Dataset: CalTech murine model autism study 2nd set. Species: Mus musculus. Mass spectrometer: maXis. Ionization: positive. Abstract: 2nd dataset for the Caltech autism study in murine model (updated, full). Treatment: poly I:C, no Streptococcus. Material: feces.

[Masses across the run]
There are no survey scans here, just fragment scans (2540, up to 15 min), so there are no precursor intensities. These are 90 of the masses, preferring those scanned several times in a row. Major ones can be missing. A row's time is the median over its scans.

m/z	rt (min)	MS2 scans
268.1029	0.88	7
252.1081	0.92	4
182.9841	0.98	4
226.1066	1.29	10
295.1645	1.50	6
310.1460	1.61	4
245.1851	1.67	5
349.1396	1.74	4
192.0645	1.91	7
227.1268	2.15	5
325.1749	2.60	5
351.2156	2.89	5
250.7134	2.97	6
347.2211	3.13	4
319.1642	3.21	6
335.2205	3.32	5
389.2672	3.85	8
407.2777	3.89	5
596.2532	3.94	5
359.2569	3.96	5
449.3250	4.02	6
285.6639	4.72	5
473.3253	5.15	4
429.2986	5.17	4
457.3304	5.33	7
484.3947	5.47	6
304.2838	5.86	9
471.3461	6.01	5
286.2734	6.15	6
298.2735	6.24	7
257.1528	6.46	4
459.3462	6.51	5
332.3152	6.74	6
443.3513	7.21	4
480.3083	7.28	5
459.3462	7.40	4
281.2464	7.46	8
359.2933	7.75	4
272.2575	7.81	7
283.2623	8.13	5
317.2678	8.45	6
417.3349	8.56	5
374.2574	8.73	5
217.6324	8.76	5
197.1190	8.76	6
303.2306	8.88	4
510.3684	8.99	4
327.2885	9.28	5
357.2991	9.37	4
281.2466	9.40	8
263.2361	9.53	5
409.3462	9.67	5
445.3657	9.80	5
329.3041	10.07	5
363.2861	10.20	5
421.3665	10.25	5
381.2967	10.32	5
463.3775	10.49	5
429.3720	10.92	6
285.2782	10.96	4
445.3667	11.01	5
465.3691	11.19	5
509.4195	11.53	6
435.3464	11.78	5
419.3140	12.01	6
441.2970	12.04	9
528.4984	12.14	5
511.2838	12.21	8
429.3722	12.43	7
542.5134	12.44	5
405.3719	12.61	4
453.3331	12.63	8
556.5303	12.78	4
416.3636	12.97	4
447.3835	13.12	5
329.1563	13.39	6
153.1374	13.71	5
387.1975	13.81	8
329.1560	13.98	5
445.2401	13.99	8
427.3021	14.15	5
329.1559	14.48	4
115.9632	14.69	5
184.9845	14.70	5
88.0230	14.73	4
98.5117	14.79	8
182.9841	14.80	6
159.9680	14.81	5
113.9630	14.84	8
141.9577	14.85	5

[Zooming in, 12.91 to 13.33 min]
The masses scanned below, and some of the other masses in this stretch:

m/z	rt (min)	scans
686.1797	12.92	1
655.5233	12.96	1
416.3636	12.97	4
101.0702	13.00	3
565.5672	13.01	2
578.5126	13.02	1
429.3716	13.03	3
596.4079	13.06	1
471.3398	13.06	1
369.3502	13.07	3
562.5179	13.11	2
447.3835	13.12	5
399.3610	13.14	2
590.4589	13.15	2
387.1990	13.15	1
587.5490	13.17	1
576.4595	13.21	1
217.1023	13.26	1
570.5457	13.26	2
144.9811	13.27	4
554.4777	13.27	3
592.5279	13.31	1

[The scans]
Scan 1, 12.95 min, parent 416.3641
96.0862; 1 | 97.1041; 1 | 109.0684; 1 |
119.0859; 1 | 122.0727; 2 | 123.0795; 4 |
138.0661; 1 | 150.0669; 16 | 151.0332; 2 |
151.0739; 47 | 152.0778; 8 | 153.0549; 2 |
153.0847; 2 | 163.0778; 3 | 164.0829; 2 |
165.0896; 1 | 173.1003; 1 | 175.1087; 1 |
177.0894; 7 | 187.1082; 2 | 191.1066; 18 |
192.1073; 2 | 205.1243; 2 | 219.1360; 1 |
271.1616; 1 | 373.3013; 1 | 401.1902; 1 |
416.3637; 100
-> Fragments with one fitting formula: 123.0795 C8H11O+. Formula candidates: C24H51NO2P+, score 0.14.

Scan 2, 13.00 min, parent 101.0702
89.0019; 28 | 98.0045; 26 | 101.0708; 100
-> Ion formula probably C4H9N2O+. A better scan would help confirm this.

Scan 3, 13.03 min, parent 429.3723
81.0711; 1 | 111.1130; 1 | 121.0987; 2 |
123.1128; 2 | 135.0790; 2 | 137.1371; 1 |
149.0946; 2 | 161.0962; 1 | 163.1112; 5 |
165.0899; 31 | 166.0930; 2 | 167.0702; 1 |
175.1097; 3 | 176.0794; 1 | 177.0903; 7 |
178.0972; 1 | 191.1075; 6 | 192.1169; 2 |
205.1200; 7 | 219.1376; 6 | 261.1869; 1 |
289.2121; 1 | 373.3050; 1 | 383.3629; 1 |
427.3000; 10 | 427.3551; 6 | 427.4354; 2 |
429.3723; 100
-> The ion is C29H49O2+. A better scan would help confirm this. (p = 0.97).
Assigned peaks: 429.3723 C29H49O2+ (precursor); 219.1376 C14H19O2+; 177.0903 C11H13O2+; 165.0899 C10H13O2+; 163.1112 C11H15O+; 149.0946 C10H13O+; 135.0790 C9H11O+

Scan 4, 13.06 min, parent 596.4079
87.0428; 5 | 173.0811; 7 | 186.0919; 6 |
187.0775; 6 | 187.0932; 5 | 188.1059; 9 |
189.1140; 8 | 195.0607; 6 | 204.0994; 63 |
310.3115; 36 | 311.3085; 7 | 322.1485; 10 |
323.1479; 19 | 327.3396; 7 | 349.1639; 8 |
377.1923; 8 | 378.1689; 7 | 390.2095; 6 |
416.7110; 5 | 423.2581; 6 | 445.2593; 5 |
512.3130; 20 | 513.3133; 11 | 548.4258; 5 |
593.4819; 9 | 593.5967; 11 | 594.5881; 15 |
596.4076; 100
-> Fragments with one fitting formula: 173.0811 C9H9N4+.

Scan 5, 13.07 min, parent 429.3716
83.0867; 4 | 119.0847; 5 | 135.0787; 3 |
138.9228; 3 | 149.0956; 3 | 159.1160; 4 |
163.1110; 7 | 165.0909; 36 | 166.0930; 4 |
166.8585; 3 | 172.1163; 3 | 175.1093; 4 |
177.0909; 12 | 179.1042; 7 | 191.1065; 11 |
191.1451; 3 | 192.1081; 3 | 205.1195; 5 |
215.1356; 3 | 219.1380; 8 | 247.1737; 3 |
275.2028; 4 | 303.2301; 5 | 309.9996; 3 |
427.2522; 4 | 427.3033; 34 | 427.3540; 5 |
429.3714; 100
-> The ion is C29H49O2+.

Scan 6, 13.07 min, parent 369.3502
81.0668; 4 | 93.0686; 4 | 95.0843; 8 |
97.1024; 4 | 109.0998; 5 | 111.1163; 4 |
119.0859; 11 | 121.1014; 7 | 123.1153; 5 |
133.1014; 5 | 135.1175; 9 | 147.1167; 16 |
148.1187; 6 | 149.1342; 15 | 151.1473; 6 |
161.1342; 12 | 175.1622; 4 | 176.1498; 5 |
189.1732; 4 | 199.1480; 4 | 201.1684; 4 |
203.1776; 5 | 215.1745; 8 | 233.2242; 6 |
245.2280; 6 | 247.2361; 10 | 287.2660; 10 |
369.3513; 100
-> The ion is C27H45+.

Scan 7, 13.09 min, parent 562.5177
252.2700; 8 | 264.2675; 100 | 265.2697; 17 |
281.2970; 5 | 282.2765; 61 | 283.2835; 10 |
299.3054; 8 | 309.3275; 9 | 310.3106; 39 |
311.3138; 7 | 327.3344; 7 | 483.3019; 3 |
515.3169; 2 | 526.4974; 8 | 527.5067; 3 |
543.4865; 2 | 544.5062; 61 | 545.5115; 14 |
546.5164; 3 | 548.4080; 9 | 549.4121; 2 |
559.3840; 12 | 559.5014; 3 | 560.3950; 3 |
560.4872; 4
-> ceramide; Cer 18:1;O2/18:2; C36H67NO3; [M+H]+. Double-bond positions are not determined.
Assigned peaks: 544.5062 C36H66NO2+; 526.4974 C36H64NO+; 264.2675 C18H34N+

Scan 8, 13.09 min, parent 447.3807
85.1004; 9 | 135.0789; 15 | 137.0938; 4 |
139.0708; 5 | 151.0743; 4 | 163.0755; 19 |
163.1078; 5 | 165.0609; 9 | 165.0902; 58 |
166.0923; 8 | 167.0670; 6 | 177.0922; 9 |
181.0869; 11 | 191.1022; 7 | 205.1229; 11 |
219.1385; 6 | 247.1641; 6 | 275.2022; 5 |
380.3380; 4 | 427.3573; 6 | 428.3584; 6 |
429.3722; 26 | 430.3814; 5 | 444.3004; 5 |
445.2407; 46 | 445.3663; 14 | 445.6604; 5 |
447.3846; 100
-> Fragments with one fitting formula: 85.1004 C6H13+.

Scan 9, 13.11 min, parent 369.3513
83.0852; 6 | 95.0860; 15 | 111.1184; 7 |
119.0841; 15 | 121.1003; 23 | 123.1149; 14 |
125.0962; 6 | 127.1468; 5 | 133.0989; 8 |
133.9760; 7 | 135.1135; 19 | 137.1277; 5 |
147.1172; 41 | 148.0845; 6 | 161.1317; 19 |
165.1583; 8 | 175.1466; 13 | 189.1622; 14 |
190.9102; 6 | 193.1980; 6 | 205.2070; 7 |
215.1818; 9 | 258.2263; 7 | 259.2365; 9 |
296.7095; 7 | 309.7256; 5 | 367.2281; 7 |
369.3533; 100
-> Fragments with one fitting formula: 161.1317 C12H17+, 121.1003 C9H13+, 83.0852 C6H11+.

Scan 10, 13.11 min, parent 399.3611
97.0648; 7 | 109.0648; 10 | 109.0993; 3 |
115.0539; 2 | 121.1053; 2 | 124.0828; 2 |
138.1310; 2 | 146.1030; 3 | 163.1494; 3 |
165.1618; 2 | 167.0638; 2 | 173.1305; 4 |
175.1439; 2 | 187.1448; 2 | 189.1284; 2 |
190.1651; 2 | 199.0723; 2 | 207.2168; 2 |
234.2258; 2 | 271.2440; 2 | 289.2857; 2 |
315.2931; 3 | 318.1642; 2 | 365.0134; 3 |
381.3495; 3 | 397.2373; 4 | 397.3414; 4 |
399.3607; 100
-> The ion is C28H47O+.

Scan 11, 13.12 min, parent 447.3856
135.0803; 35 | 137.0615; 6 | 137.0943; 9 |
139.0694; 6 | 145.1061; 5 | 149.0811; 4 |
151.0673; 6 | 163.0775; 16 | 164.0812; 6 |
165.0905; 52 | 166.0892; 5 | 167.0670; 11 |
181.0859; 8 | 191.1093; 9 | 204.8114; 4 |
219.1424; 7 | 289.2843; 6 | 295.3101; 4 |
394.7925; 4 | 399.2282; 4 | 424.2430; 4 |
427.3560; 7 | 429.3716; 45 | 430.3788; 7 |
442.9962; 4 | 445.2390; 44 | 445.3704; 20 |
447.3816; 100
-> Fragments with one fitting formula: 165.0905 C10H13O2+, 149.0811 C7H9N4+, 135.0803 C9H11O+.

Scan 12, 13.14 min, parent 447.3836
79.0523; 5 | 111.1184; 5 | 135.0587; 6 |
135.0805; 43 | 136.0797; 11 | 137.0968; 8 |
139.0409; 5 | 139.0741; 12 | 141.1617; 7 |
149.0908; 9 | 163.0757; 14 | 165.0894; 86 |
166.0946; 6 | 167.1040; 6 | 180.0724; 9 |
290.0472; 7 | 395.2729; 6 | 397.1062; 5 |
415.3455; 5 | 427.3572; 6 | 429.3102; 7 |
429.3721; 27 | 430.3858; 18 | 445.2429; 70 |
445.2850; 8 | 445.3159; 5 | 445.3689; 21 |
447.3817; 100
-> Likely formula C29H50O3 ([M+H]+, ion C29H51O3+). A better scan would help confirm this. (p = 0.81).
Possible structures for C29H50O3 [M+H]+ (probability): Tocopherylquinone, CC1=C(C)C(=O)C(CCC(C)(O)CCCC(C)CCCC(C)CCCC(C)C)=C(C)C1=O, p=0.33; 13-hydroxy-alpha-tocopherol, Cc1c(C)c2c(c(C)c1O)CCC(C)(CCCC(C)CCCC(C)CCCC(C)CO)O2, p=0.03; Cc1c(O)c(C)c2c(c1CO)OC(C)(CCCC(C)CCCC(C)CCCC(C)C)CC2, p=0.03; something else, p=0.61
Assigned peaks: 447.3817 C29H51O3+ (precursor); 429.3721 C29H49O2+; 165.0894 C10H13O2+; 139.0741 C8H11O2+; 135.0805 C9H11O+

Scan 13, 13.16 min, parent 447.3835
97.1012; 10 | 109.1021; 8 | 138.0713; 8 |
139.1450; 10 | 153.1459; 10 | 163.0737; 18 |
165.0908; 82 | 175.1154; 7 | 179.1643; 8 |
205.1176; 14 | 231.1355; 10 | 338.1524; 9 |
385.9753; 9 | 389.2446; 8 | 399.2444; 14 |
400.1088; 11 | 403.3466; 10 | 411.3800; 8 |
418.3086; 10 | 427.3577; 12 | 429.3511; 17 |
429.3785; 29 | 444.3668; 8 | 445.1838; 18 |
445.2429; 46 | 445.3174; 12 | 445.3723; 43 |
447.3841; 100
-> Fragments with one fitting formula: 165.0908 C10H13O2+, 97.1012 C7H13+.

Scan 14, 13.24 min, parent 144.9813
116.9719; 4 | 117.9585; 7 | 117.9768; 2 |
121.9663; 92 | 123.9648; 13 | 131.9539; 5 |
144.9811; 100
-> Likely inorganic or metal-containing ion. (p = 0.80)

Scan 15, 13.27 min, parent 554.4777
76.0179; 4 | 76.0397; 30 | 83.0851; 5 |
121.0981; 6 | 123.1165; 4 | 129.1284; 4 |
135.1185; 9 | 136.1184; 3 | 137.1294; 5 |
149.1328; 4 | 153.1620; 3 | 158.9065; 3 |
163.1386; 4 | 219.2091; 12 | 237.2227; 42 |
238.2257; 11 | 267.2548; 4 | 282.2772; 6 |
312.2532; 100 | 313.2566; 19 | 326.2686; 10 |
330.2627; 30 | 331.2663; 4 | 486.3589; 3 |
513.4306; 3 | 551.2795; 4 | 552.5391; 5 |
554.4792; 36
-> The ion is C33H64NO5+.

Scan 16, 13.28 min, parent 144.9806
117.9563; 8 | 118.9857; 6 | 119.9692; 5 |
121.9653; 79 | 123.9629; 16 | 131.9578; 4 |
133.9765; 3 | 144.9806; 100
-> Likely inorganic or metal-containing ion. (p = 0.80)

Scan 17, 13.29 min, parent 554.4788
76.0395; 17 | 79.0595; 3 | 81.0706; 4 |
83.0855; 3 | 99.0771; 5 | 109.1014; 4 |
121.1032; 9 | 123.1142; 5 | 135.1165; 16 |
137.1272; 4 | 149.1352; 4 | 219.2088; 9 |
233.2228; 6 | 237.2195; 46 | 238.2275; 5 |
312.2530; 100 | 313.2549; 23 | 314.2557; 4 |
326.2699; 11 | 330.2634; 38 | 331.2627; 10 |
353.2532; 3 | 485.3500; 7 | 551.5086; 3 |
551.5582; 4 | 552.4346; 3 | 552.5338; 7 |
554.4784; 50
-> Likely formula C33H63NO5 ([M+H]+, ion C33H64NO5+). (p = 0.96). Class: Carboxylic acids and derivatives.
Possible structures for C33H63NO5 [M+H]+ (probability): Topostin B-553, CCCCCCCCCCCCCC(CC(=O)NCC(=O)O)OC(=O)CCCCCCCCCCCC(C)C, p=0.17; CC(C)CCCCCCCCCCCC(=O)OC(CCCCCCCCCCC(C)C)CC(=O)NCC(=O)O, p=0.14; something else, p=0.69
Assigned peaks: 554.4784 C33H64NO5+ (precursor); 330.2634 C18H36NO4+; 312.2530 C18H34NO3+; 237.2195 C16H29O+; 219.2088 C16H27+; 135.1165 C10H15+; 109.1014 C8H13+; 76.0395 C2H6NO2+

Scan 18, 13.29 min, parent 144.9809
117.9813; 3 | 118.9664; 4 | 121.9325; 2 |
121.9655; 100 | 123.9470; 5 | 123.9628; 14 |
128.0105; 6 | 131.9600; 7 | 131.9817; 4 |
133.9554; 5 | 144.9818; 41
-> Likely inorganic or metal-containing ion. (p = 0.80)

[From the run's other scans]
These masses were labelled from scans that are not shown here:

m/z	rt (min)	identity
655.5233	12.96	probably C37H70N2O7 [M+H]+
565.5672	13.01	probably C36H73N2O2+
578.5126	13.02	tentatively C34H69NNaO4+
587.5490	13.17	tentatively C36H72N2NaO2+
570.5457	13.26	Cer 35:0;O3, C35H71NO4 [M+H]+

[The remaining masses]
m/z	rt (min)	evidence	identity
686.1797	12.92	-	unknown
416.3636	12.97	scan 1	unknown
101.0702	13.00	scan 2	tentatively C4H9N2O+
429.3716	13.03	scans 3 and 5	probably C29H49O2+
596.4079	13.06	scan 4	unknown
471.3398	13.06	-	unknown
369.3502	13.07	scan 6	probably C27H45+
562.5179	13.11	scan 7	Cer 18:1;O2/18:2, C36H67NO3 [M+H]+
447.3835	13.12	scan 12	probably C29H50O3 [M+H]+
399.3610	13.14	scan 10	probably C28H47O+
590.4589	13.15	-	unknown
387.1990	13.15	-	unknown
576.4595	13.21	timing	probably [M+Na]+ of the molecule that gives 554.4777 (C33H63NO5)
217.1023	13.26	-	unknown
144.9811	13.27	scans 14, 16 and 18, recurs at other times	probably an inorganic or metal-containing ion (perhaps background, or a peak's tail)
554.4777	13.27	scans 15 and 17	probably C33H63NO5 [M+H]+
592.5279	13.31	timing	probably [M+Na]+ of the molecule that gives 570.5457 (Cer 35:0;O3)

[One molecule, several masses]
- At 13.26 min, 2 masses probably come from one molecule, Cer 35:0;O3 (C35H71NO4): 570.5457 [M+H]+ and 592.5279 [M+Na]+.
- At 13.27 min, 2 masses probably come from one molecule, C33H63NO5: 554.4777 [M+H]+ and 576.4595 [M+Na]+.